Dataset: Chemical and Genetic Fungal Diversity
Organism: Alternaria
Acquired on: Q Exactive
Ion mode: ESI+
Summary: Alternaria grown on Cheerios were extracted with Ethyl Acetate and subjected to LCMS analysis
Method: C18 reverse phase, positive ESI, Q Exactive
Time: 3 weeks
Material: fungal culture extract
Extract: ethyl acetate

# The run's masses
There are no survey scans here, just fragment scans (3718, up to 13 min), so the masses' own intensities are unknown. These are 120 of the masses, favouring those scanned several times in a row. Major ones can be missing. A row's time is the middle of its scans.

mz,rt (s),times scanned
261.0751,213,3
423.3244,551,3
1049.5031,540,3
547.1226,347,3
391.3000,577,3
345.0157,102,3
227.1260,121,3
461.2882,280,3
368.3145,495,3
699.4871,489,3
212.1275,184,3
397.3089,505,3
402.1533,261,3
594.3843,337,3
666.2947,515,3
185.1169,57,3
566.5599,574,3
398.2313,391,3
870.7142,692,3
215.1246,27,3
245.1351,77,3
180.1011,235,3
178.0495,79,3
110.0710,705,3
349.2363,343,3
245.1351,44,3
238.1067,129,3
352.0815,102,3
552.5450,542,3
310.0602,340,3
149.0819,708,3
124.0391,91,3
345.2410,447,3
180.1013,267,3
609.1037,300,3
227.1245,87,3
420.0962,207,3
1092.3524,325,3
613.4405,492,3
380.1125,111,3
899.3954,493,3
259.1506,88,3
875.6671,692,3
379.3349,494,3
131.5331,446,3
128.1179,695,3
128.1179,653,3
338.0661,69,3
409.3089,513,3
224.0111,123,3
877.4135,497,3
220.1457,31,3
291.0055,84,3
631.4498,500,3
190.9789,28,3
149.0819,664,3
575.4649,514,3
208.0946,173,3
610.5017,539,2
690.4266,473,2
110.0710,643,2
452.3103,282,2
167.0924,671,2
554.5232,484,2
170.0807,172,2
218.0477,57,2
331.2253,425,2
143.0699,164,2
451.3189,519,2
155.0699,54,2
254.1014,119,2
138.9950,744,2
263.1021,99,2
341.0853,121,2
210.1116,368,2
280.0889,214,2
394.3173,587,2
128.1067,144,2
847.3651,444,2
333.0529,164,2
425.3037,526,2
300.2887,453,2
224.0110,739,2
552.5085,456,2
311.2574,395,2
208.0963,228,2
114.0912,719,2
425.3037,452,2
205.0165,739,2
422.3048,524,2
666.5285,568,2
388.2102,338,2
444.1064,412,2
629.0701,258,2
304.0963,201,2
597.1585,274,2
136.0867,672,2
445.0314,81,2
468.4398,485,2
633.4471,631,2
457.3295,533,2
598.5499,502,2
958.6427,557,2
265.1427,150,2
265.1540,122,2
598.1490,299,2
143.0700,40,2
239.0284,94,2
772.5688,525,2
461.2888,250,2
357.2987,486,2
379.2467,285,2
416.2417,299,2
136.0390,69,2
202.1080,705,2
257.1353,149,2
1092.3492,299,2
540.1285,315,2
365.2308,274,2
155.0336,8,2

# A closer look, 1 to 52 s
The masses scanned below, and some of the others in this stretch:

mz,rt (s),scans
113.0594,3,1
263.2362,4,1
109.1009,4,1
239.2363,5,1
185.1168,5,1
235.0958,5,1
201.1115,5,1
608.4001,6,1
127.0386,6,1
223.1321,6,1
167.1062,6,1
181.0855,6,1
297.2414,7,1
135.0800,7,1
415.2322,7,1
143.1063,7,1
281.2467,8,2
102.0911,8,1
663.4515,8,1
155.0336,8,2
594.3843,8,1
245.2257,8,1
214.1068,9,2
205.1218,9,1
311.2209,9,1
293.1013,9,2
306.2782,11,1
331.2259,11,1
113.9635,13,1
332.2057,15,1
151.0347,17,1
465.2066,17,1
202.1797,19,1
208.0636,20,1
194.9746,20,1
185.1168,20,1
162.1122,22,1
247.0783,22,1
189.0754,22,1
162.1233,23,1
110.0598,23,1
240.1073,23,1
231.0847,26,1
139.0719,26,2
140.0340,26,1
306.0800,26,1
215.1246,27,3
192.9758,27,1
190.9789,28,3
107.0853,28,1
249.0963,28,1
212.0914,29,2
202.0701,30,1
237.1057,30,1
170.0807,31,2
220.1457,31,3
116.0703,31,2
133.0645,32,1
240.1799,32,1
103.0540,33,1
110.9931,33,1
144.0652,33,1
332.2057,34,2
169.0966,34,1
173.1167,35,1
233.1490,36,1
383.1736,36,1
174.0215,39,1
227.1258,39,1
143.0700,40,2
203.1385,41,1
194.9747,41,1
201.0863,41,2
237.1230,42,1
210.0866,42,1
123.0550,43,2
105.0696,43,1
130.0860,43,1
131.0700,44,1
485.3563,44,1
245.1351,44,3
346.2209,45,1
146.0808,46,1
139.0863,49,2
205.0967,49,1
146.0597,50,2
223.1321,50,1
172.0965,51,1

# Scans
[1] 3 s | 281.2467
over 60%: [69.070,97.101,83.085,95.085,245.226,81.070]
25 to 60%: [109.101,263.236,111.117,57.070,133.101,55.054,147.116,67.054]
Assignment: Composition C18H33O2+; not identified further. Confidence 1.00. Likely class: Fatty Acyls.
Annotated peaks: 263.236 C18H31O+ (loss of H2O) | 245.226 C18H29+ (loss of 2 H2O) | 147.116 C11H15+ | 133.101 C10H13+ | 111.117 C8H15+ | 109.101 C8H13+ | 97.101 C7H13+ | 95.085 C7H11+ | 83.085 C6H11+ | 81.070 C6H9+ | 69.070 C5H9+ | 67.054 C5H7+ | 57.070 C4H9+ | 55.054 C4H7+

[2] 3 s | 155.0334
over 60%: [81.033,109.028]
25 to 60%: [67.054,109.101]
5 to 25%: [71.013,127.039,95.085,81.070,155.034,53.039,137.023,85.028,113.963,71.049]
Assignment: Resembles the [M+H]+ spectrum of 2-(hydroxymethyl)benzoic acid (O=C(O)c1ccccc1CO, m/z 153.0546); the precursor differs by +O -CH2. That gives C7H6O4 ([M+H]+). The formula is firmer than the structure.
Annotated peaks: 155.034 precursor | 137.023 C7H5O3+ (loss of H2O) | 127.039 C6H7O3+ (loss of CO) | 109.028 C6H5O2+ (loss of CH2O2) | 85.028 C4H5O2+ (loss of C3H2O2) | 81.033 C5H5O+ (loss of C2H2O3) | 71.049 C4H7O+ (loss of C3O3) | 71.013 C3H3O2+ (loss of C4H4O2) | 67.054 C5H7+ (loss of C2O4) | 53.039 C4H5+

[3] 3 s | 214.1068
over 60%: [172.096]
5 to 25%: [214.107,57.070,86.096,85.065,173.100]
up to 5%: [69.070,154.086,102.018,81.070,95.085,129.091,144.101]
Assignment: Composition C10H16NO4+; not identified further. Confidence 1.00.
Annotated peaks: 214.107 precursor | 172.096 C8H14NO3+ (loss of C2H2O) | 86.096 C5H12N+ | 85.065 C5H9O+ | 57.070 C4H9+

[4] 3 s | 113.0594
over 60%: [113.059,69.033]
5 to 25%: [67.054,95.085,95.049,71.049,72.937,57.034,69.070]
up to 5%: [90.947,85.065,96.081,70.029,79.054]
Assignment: Composition C6H9O2+; not identified further. Confidence 1.00.
Annotated peaks: 113.059 precursor | 95.049 C6H7O+ (loss of H2O) | 85.065 C5H9O+ (loss of CO) | 71.049 C4H7O+ (loss of C2H2O) | 69.070 C5H9+ (loss of CO2) | 69.033 C4H5O+ (loss of C2H4O) | 67.054 C5H7+ (loss of CH2O2) | 57.034 C3H5O+ (loss of C3H4O)

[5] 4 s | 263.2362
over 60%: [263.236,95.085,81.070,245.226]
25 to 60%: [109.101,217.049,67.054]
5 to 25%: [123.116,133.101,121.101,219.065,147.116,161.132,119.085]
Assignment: Composition C18H31O+; not identified further. Confidence 1.00. Likely class: Fatty Acyls.
Annotated peaks: 263.236 precursor | 245.226 C18H29+ (loss of H2O) | 161.132 C12H17+ | 147.116 C11H15+ | 133.101 C10H13+ | 123.116 C9H15+ | 121.101 C9H13+ | 119.085 C9H11+ | 109.101 C8H13+ | 95.085 C7H11+ | 81.070 C6H9+ | 67.054 C5H7+

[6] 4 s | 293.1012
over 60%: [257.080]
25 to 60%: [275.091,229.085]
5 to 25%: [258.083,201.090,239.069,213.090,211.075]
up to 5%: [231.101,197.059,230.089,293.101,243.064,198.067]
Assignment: [M+H]+, C15H16O6, COc1cc(O)c2c(c1)C1=CC(O)C(O)CC1(C)OC2=O, Altenuene [level 2] Regioisomers cannot be ruled out by MS2. (Organoheterocyclic compounds / Benzopyrans).
Annotated peaks: 293.101 precursor | 275.091 C15H15O5+ (loss of H2O) | 257.080 C15H13O4+ (loss of 2 H2O) | 239.069 C15H11O3+ (loss of 3 H2O) | 231.101 C14H15O3+ (loss of CH2O3) | 229.085 C14H13O3+ (loss of CH2O2 + H2O) | 213.090 C14H13O2+ (loss of CH4O4) | 211.075 C14H11O2+ | 201.090 C13H13O2+ (loss of C2H4O4) | 197.059 C13H9O2+

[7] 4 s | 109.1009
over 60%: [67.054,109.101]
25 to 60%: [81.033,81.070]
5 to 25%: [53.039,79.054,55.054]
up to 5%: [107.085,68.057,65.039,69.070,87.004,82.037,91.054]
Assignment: Composition C8H13+; not identified further. Confidence 1.00.
Annotated peaks: 109.101 precursor | 81.070 C6H9+ (loss of C2H4) | 79.054 C6H7+ (loss of C2H6) | 67.054 C5H7+ (loss of C3H6) | 55.054 C4H7+ (loss of C4H6) | 53.039 C4H5+ (loss of C4H8)

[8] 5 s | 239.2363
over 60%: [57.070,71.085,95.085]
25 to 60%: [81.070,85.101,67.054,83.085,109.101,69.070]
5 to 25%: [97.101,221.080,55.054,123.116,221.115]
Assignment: Composition C16H31O+; not identified further. Confidence 1.00. Likely class: Fatty Acyls.
Annotated peaks: 123.116 C9H15+ | 109.101 C8H13+ | 97.101 C7H13+ | 95.085 C7H11+ | 85.101 C6H13+ | 83.085 C6H11+ | 81.070 C6H9+ | 71.085 C5H11+ | 69.070 C5H9+ | 67.054 C5H7+ | 57.070 C4H9+ | 55.054 C4H7+

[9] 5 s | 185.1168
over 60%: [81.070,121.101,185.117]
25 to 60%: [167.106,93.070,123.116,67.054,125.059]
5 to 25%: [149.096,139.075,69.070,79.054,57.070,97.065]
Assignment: C10H17O3+; most likely C10H16O3 as [M+H]+. No structure assigned. Confidence 0.90.
Annotated peaks: 185.117 precursor | 167.106 C10H15O2+ (loss of H2O) | 149.096 C10H13O+ (loss of 2 H2O) | 139.075 C8H11O2+ (loss of C2H6O) | 125.059 C7H9O2+ (loss of C3H8O) | 123.116 C9H15+ (loss of CH2O3) | 121.101 C9H13+ (loss of CH2O2 + H2O) | 97.065 C6H9O+ (loss of C4H8O2) | 93.070 C7H9+ (loss of C3H8O3) | 81.070 C6H9+ | 79.054 C6H7+ | 69.070 C5H9+ | 67.054 C5H7+ | 57.070 C4H9+

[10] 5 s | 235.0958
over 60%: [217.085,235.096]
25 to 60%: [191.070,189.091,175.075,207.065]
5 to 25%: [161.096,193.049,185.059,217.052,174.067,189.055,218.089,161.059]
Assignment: C13H15O4+; most likely C13H14O4 as [M+H]+. No structure assigned. Confidence 0.82.
Annotated peaks: 235.096 precursor | 217.085 C13H13O3+ (loss of H2O) | 207.065 C11H11O4+ (loss of C2H4) | 193.049 C10H9O4+ (loss of C3H6) | 191.070 C11H11O3+ (loss of C2H4O) | 189.091 C12H13O2+ (loss of CH2O2) | 189.055 C11H9O3+ (loss of C2H6O) | 185.059 C12H9O2+ | 175.075 C11H11O2+ (loss of C2H4O2) | 174.067 C11H10O2+• | 161.096 C11H13O+ (loss of C2H2O3) | 161.059 C10H9O2+ (loss of C3H6O2)

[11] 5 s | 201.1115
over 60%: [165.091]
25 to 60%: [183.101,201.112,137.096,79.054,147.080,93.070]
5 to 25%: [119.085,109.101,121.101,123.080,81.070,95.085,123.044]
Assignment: Composition C10H17O4+; not identified further. Confidence 1.00.
Annotated peaks: 201.112 precursor | 183.101 C10H15O3+ (loss of H2O) | 165.091 C10H13O2+ (loss of 2 H2O) | 147.080 C10H11O+ (loss of 3 H2O) | 137.096 C9H13O+ (loss of CH2O2 + H2O) | 123.080 C8H11O+ (loss of C2H6O3) | 123.044 C7H7O2+ | 121.101 C9H13+ (loss of CH4O4) | 119.085 C9H11+ | 109.101 C8H13+ (loss of C2H4O4) | 95.085 C7H11+ | 93.070 C7H9+ | 81.070 C6H9+ | 79.054 C6H7+

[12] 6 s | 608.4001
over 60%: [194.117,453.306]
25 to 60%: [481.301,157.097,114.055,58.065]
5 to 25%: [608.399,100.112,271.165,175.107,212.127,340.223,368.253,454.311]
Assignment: C31H54N5O7+; most likely C31H53N5O7 as [M+H]+. No structure assigned. Confidence 1.00. Likely class: Peptidomimetics.
Annotated peaks: 608.399 precursor | 481.301 C24H41N4O6+ | 453.306 C23H41N4O5+ | 368.253 C19H34N3O4+ | 340.223 C17H30N3O4+ | 271.165 C13H23N2O4+ | 212.127 C11H18NO3+ | 194.117 C11H16NO2+ | 175.107 C7H15N2O3+ | 157.097 C7H13N2O2+ | 114.055 C5H8NO2+ | 100.112 C6H14N+ | 58.065 C3H8N+
Ranked candidates for C31H53N5O7 [M+H]+: CCC(C)C1NC(=O)C2CCCN2C(=O)C(C(C)CC)OC(=O)CCNC(=O)C(C)N(C)C(=O)C(C(C)CC)N(C)C1=O, p=7% | CCC(C)C1N=C(O)C2CCCN2C(=O)C(CC(C)C)OC(=O)CCN=C(O)C(C)N(C)C(=O)C(C(C)CC)N(C)C1=O, p=6% | not listed, p=87%

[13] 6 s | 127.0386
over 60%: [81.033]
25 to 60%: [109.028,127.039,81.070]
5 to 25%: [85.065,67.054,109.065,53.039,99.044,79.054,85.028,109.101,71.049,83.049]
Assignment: Composition C6H7O3+; not identified further. Confidence 1.00.
Annotated peaks: 127.039 precursor | 109.028 C6H5O2+ (loss of H2O) | 99.044 C5H7O2+ (loss of CO) | 85.028 C4H5O2+ (loss of C2H2O) | 83.049 C5H7O+ (loss of CO2) | 81.033 C5H5O+ (loss of CH2O2) | 71.049 C4H7O+ (loss of C2O2) | 53.039 C4H5+ (loss of C2H2O3)

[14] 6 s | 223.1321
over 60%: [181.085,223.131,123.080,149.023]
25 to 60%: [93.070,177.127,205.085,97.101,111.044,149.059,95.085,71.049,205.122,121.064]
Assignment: C13H19O3+; most likely C13H18O3 as [M+H]+. No structure assigned. Confidence 0.77.
Annotated peaks: 223.131 precursor | 205.122 C13H17O2+ (loss of H2O) | 181.085 C10H13O3+ (loss of C3H6) | 177.127 C12H17O+ (loss of CH2O2) | 149.059 C9H9O2+ (loss of C4H10O) | 123.080 C8H11O+ | 121.064 C8H9O+ | 111.044 C6H7O2+ | 97.101 C7H13+ | 95.085 C7H11+ | 93.070 C7H9+ | 71.049 C4H7O+

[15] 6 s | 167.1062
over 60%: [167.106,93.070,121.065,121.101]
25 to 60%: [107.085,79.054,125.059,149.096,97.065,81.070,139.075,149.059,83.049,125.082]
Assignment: Appears at about the same time as scan 9, and the two masses fit one molecule, C10H16O3, as [M+H]+ there and [M+H-H2O]+ here. That would make the ion C10H15O2+.
Annotated peaks: 167.106 precursor | 149.096 C10H13O+ (loss of H2O) | 139.075 C8H11O2+ (loss of C2H4) | 125.059 C7H9O2+ (loss of C3H6) | 121.101 C9H13+ (loss of CH2O2) | 121.065 C8H9O+ (loss of C2H6O) | 107.085 C8H11+ (loss of C2H4O2) | 97.065 C6H9O+ (loss of C4H6O) | 93.070 C7H9+ (loss of C3H6O2) | 83.049 C5H7O+ (loss of C5H8O) | 81.070 C6H9+ (loss of C4H6O2) | 79.054 C6H7+ (loss of C4H8O2)

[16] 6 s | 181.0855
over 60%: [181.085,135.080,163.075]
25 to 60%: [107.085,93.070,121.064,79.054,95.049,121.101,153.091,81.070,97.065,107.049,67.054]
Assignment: Composition C10H13O3+; not identified further. Confidence 1.00.
Annotated peaks: 181.085 precursor | 163.075 C10H11O2+ (loss of H2O) | 153.091 C9H13O2+ (loss of CO) | 135.080 C9H11O+ (loss of CH2O2) | 121.064 C8H9O+ (loss of C2H4O2) | 107.085 C8H11+ (loss of C2H2O3) | 107.049 C7H7O+ (loss of C3H6O2) | 97.065 C6H9O+ (loss of C4H4O2) | 95.049 C6H7O+ (loss of C4H6O2) | 93.070 C7H9+ (loss of C3H4O3) | 81.070 C6H9+ | 79.054 C6H7+ | 67.054 C5H7+

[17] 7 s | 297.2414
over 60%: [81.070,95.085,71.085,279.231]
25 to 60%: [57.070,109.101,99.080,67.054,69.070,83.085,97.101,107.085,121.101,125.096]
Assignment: Composition C18H33O3+; not identified further. May be an in-source fragment. Confidence 1.00.
Annotated peaks: 279.231 C18H31O2+ (loss of H2O) | 125.096 C8H13O+ | 121.101 C9H13+ | 109.101 C8H13+ | 107.085 C8H11+ | 99.080 C6H11O+ | 97.101 C7H13+ | 95.085 C7H11+ | 83.085 C6H11+ | 81.070 C6H9+ | 71.085 C5H11+ | 69.070 C5H9+ | 67.054 C5H7+ | 57.070 C4H9+

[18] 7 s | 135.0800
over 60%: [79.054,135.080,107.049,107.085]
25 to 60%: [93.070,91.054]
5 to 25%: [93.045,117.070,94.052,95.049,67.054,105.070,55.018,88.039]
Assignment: Composition C9H11O+; not identified further. Confidence 1.00.
Annotated peaks: 135.080 precursor | 117.070 C9H9+ (loss of H2O) | 107.085 C8H11+ (loss of CO) | 107.049 C7H7O+ (loss of C2H4) | 105.070 C8H9+ (loss of CH2O) | 95.049 C6H7O+ (loss of C3H4) | 93.070 C7H9+ (loss of C2H2O) | 91.054 C7H7+ (loss of C2H4O) | 79.054 C6H7+ (loss of C3H4O) | 67.054 C5H7+ (loss of C4H4O) | 55.018 C3H3O+ (loss of C6H8)

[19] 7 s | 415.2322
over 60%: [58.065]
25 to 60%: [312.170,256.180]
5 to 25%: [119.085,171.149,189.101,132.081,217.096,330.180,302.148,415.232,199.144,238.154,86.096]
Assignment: Formula C22H30N4O4, ion [M+H]+. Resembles Tentoxin (N1(C)C(=O)CNC(=O)C(=Cc2ccccc2)N(C)C(=O)C(CC(C)C)NC(=O)C1C) but not peak for peak; possibly an isomer. (Carboxylic acids and derivatives).
Annotated peaks: 415.232 precursor | 330.180 C18H24N3O3+ (loss of C4H7NO) | 312.170 C18H22N3O2+ | 256.180 C16H22N3+ | 238.154 C12H20N3O2+ | 217.096 C12H13N2O2+ | 199.144 C10H19N2O2+ | 189.101 C11H13N2O+ | 171.149 C9H19N2O+ | 132.081 C9H10N+ | 86.096 C5H12N+ | 58.065 C3H8N+

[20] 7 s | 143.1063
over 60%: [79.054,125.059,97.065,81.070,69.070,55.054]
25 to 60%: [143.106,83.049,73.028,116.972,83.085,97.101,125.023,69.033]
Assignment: Composition C8H15O2+; not identified further. Confidence 1.00.
Annotated peaks: 143.106 precursor | 97.101 C7H13+ (loss of CH2O2) | 97.065 C6H9O+ (loss of C2H6O) | 83.085 C6H11+ (loss of C2H4O2) | 83.049 C5H7O+ (loss of C3H8O) | 81.070 C6H9+ (loss of C2H6O2) | 79.054 C6H7+ | 73.028 C3H5O2+ (loss of C5H10) | 69.070 C5H9+ (loss of C3H6O2) | 69.033 C4H5O+ (loss of C4H10O) | 55.054 C4H7+ (loss of C4H8O2)

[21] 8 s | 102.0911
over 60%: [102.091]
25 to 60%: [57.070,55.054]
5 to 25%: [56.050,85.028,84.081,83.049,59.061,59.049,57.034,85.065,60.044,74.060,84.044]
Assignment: Composition C5H12NO+; not identified further. Confidence 1.00.
Annotated peaks: 102.091 precursor | 85.065 C5H9O+ (loss of NH3) | 84.081 C5H10N+ (loss of H2O) | 74.060 C3H8NO+ (loss of C2H4) | 60.044 C2H6NO+ (loss of C3H6) | 59.049 C3H7O+ (loss of C2H5N) | 57.070 C4H9+ (loss of CH3NO) | 57.034 C3H5O+ (loss of C2H7N) | 56.050 C3H6N+ (loss of C2H6O) | 55.054 C4H7+ (loss of CH5NO)

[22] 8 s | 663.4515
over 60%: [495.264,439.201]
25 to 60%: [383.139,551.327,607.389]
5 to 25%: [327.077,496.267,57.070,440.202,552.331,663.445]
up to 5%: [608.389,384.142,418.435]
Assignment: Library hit: Tris(2,4-di-tert-butylphenyl)phosphate; C42H63O4P; [M+H]+; CC(C)(C)c1ccc(OP(=O)(Oc2ccc(C(C)(C)C)cc2C(C)(C)C)Oc2ccc(C(C)(C)C)cc2C(C)(C)C)c(C(C)(C)C)c1. (Organic acids and derivatives / Organic phosphoric acids and derivatives).
Annotated peaks: 663.445 precursor | 607.389 C38H56O4P+ (loss of C4H8) | 551.327 C34H48O4P+ | 495.264 C30H40O4P+ | 439.201 C26H32O4P+ | 383.139 C22H24O4P+ | 327.077 C18H16O4P+

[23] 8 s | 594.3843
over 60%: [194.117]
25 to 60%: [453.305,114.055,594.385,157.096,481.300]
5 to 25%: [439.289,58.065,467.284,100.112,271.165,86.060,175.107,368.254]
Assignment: C30H52N5O7+; most likely C30H51N5O7 as [M+H]+. No structure assigned. Confidence 0.99. Likely class: Peptidomimetics.
Annotated peaks: 594.385 precursor | 481.300 C24H41N4O6+ | 467.284 C23H39N4O6+ | 453.305 C23H41N4O5+ | 439.289 C22H39N4O5+ | 368.254 C19H34N3O4+ | 271.165 C13H23N2O4+ | 194.117 C11H16NO2+ | 175.107 C7H15N2O3+ | 157.096 C7H13N2O2+ | 114.055 C5H8NO2+ | 100.112 C6H14N+ | 86.060 C4H8NO+ | 58.065 C3H8N+

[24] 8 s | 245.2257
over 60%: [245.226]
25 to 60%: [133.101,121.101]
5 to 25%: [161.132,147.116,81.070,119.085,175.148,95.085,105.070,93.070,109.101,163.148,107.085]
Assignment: Level 4: C18H29+.
Annotated peaks: 245.226 precursor | 175.148 C13H19+ (loss of C5H10) | 163.148 C12H19+ (loss of C6H10) | 161.132 C12H17+ (loss of C6H12) | 147.116 C11H15+ (loss of C7H14) | 133.101 C10H13+ | 121.101 C9H13+ | 119.085 C9H11+ | 109.101 C8H13+ | 107.085 C8H11+ | 105.070 C8H9+ | 95.085 C7H11+ | 93.070 C7H9+ | 81.070 C6H9+

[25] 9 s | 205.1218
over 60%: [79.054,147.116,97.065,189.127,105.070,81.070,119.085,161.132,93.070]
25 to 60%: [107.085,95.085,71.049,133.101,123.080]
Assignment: Level 4: C13H17O2+.
Annotated peaks: 161.132 C12H17+ (loss of CO2) | 147.116 C11H15+ (loss of C2H2O2) | 133.101 C10H13+ (loss of C3H4O2) | 123.080 C8H11O+ (loss of C5H6O) | 119.085 C9H11+ (loss of C4H6O2) | 107.085 C8H11+ (loss of C5H6O2) | 105.070 C8H9+ | 97.065 C6H9O+ | 95.085 C7H11+ | 93.070 C7H9+ | 81.070 C6H9+ | 79.054 C6H7+ | 71.049 C4H7O+

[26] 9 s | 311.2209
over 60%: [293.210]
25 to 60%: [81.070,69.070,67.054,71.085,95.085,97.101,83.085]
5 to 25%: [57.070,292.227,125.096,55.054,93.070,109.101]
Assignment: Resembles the [M+H]+ spectrum of FA 18:2;O (m/z 297.2424); the precursor differs by +O -H2. That gives C18H30O4 ([M+H]+). Reads as CH2 oxidized to a carbonyl. The link is tentative.
Annotated peaks: 293.210 C18H29O3+ (loss of H2O) | 125.096 C8H13O+ | 109.101 C8H13+ | 97.101 C7H13+ | 95.085 C7H11+ | 93.070 C7H9+ | 83.085 C6H11+ | 81.070 C6H9+ | 71.085 C5H11+ | 69.070 C5H9+ | 67.054 C5H7+ | 57.070 C4H9+ | 55.054 C4H7+

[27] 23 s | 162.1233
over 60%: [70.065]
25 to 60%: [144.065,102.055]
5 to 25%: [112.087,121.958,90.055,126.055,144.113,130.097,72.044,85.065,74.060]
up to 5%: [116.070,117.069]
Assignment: C6H16N3O2+; most likely C6H15N3O2 as [M+H]+. No structure assigned. Confidence 0.82.
Annotated peaks: 144.113 C6H14N3O+ (loss of H2O) | 130.097 C5H12N3O+ (loss of CH4O) | 116.070 C5H10NO2+ (loss of CH6N2) | 112.087 C5H10N3+ | 102.055 C4H8NO2+ (loss of C2H8N2) | 90.055 C3H8NO2+ (loss of C3H8N2) | 85.065 C5H9O+ (loss of CH7N3O) | 74.060 C3H8NO+ (loss of C3H8N2O) | 72.044 C3H6NO+ (loss of C3H10N2O) | 70.065 C4H8N+ (loss of C2H8N2O2)

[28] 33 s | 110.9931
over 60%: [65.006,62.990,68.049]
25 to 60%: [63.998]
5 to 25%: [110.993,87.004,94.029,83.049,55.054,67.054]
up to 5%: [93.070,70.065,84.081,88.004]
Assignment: Precursor loses CH4S to 62.990. Formula: undetermined. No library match.

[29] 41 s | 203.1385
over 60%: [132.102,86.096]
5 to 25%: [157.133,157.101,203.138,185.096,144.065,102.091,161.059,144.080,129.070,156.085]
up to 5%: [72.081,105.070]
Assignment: C9H19N2O3+; most likely C9H18N2O3 as [M+H]+. No structure assigned. Confidence 0.91. Likely class: Carboxylic acids and derivatives.
Annotated peaks: 203.138 precursor | 157.133 C8H17N2O+ (loss of CH2O2) | 144.065 C6H10NO3+ (loss of C3H9N) | 132.102 C6H14NO2+ (loss of C3H5NO) | 105.070 C8H9+ | 102.091 C5H12NO+ | 86.096 C5H12N+ | 72.081 C4H10N+
Ranked candidates for C9H18N2O3 [M+H]+: Ala-Leu, CC(C)CC(NC(=O)C(C)N)C(=O)O, p=35% | Ala-Ile, CCC(C)C(NC(=O)C(C)N)C(=O)O, p=20% | not listed, p=45%

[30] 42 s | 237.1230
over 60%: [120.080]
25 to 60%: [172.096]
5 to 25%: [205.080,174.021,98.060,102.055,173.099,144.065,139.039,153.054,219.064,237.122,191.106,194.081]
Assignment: C12H17N2O3+; most likely C12H16N2O3 as [M+H]+. No structure assigned. Confidence 0.95. Likely class: Carboxylic acids and derivatives.
Annotated peaks: 237.122 precursor | 194.081 C10H12NO3+ (loss of C2H5N) | 172.096 C8H14NO3+ (loss of C4H3N) | 153.054 C8H9O3+ (loss of C4H8N2) | 144.065 C6H10NO3+ (loss of C6H7N) | 139.039 C7H7O3+ (loss of C5H10N2) | 120.080 C8H10N+ | 102.055 C4H8NO2+ | 98.060 C5H8NO+

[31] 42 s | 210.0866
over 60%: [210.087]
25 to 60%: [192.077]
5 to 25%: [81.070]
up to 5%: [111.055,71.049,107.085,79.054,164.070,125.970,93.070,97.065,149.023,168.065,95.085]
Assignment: C9H12N3O3+; most likely C9H11N3O3 as [M+H]+. No structure assigned. Confidence 0.71.
Annotated peaks: 210.087 precursor | 192.077 C9H10N3O2+ (loss of H2O) | 168.065 C8H10NO3+ (loss of CH2N2) | 149.023 C8H5O3+ (loss of CH7N3) | 111.055 C5H7N2O+ (loss of C4H5NO2) | 107.085 C8H11+ | 97.065 C6H9O+ | 95.085 C7H11+ | 93.070 C7H9+ | 81.070 C6H9+ | 79.054 C6H7+ | 71.049 C4H7O+

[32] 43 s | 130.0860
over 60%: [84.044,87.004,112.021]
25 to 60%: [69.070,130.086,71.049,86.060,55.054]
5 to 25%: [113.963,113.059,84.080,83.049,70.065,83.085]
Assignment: Composition C6H12NO2+; not identified further. Confidence 0.99.
Annotated peaks: 130.086 precursor | 113.059 C6H9O2+ (loss of NH3) | 86.060 C4H8NO+ (loss of C2H4O) | 84.080 C5H10N+ (loss of CH2O2) | 84.044 C4H6NO+ (loss of C2H6O) | 83.049 C5H7O+ (loss of CH5NO) | 71.049 C4H7O+ (loss of C2H5NO) | 70.065 C4H8N+ (loss of C2H4O2) | 69.070 C5H9+ (loss of CH3NO2) | 55.054 C4H7+ (loss of C2H5NO2)

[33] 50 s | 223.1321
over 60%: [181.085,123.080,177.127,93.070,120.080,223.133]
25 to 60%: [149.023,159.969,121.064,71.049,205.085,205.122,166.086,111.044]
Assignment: Precursor loses H2O to 205.122, C3H6 to 181.085, CH2O2 to 177.127. Fragments with one fitting formula: 166.086 C9H12NO2+, 123.080 C8H11O+, 121.064 C8H9O+, 111.044 C6H7O2+, 93.070 C7H9+, 71.049 C4H7O+. Formula: undetermined. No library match.

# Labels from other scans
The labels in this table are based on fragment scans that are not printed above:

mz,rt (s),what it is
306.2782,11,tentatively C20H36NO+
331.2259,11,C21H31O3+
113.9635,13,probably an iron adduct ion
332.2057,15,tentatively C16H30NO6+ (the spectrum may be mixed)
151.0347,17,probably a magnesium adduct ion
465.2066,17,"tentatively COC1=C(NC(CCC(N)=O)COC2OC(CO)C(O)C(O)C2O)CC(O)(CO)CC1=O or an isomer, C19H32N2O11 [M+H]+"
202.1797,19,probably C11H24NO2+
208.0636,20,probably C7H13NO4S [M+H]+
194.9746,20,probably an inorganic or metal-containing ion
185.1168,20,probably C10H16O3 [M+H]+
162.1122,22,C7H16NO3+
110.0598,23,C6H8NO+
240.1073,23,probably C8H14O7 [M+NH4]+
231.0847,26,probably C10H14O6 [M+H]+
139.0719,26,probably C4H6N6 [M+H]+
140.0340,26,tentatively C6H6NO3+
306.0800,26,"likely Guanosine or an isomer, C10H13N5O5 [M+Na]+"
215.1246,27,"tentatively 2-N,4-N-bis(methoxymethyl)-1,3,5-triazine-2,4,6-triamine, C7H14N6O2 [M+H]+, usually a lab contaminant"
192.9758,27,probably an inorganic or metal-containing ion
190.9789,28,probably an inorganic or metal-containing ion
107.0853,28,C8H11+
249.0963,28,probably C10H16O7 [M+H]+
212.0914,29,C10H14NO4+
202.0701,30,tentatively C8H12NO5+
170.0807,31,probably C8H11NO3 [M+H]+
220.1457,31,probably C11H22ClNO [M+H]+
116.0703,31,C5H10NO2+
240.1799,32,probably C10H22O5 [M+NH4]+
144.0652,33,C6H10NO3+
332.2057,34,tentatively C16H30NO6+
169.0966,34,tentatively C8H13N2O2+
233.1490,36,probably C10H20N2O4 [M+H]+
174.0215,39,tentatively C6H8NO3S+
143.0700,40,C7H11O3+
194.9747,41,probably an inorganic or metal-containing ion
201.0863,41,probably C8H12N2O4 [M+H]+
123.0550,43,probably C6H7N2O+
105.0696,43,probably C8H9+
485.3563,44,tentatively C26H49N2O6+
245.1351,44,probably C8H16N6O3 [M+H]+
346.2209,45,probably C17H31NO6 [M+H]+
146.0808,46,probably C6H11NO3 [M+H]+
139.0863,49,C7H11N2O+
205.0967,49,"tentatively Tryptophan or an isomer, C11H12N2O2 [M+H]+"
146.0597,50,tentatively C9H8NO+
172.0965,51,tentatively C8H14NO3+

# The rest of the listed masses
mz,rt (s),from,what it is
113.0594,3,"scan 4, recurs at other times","C6H9O2+ (perhaps background, or a peak's tail)"
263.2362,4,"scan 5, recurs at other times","C18H31O+ (perhaps background, or a peak's tail)"
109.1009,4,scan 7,C8H13+
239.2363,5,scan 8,C16H31O+
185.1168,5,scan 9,probably C10H16O3 [M+H]+
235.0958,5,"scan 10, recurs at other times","probably C13H14O4 [M+H]+ (perhaps background, or a peak's tail)"
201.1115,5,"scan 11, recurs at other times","C10H17O4+ (perhaps background, or a peak's tail)"
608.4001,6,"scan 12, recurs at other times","probably C31H53N5O7 [M+H]+ (perhaps background, or a peak's tail)"
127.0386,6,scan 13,C6H7O3+
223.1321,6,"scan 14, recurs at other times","probably C13H18O3 [M+H]+ (perhaps background, or a peak's tail)"
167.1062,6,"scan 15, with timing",probably [M+H-H2O]+ of the molecule that gives 185.1168 (C10H16O3)
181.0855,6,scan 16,C10H13O3+
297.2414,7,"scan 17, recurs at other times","C18H33O3+ (perhaps background, or a peak's tail)"
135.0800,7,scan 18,C9H11O+
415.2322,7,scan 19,"tentatively Tentoxin or an isomer, C22H30N4O4 [M+H]+"
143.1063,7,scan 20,C8H15O2+
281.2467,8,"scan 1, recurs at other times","C18H33O2+ (perhaps background, or a peak's tail)"
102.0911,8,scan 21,C5H12NO+
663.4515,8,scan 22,"putatively Tris(2,4-di-tert-butylphenyl)phosphate, C42H63O4P [M+H]+, usually a lab contaminant"
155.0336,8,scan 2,probably C7H6O4 [M+H]+
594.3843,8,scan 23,probably C30H51N5O7 [M+H]+
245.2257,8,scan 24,C18H29+
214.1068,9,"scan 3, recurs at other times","C10H16NO4+ (perhaps background, or a peak's tail)"
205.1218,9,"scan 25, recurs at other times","C13H17O2+ (perhaps background, or a peak's tail)"
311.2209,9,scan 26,probably C18H30O4 [M+H]+
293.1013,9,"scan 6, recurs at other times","putatively Altenuene, C15H16O6 [M+H]+ (perhaps background, or a peak's tail)"
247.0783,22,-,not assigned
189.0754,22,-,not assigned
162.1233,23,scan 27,probably C6H15N3O2 [M+H]+
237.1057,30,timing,"probably [M+Na]+ of the molecule that gives 215.1246 (C7H14N6O2), usually a lab contaminant"
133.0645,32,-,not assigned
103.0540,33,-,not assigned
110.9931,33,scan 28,not assigned
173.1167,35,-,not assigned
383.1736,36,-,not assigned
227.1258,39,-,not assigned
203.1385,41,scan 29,probably C9H18N2O3 [M+H]+
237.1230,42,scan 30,probably C12H16N2O3 [M+H]+
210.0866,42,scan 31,probably C9H11N3O3 [M+H]+
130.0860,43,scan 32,C6H12NO2+
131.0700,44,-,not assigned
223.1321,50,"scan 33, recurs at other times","not assigned (perhaps background, or a peak's tail)"

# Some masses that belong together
- At 5 s, 2 masses probably come from one molecule, C10H16O3: 185.1168 [M+H]+ and 167.1062 [M+H-H2O]+.
- At 27 s, 2 masses probably come from one molecule, tentatively 2-N,4-N-bis(methoxymethyl)-1,3,5-triazine-2,4,6-triamine (C7H14N6O2), usually a lab contaminant: 215.1246 [M+H]+ and 237.1057 [M+Na]+.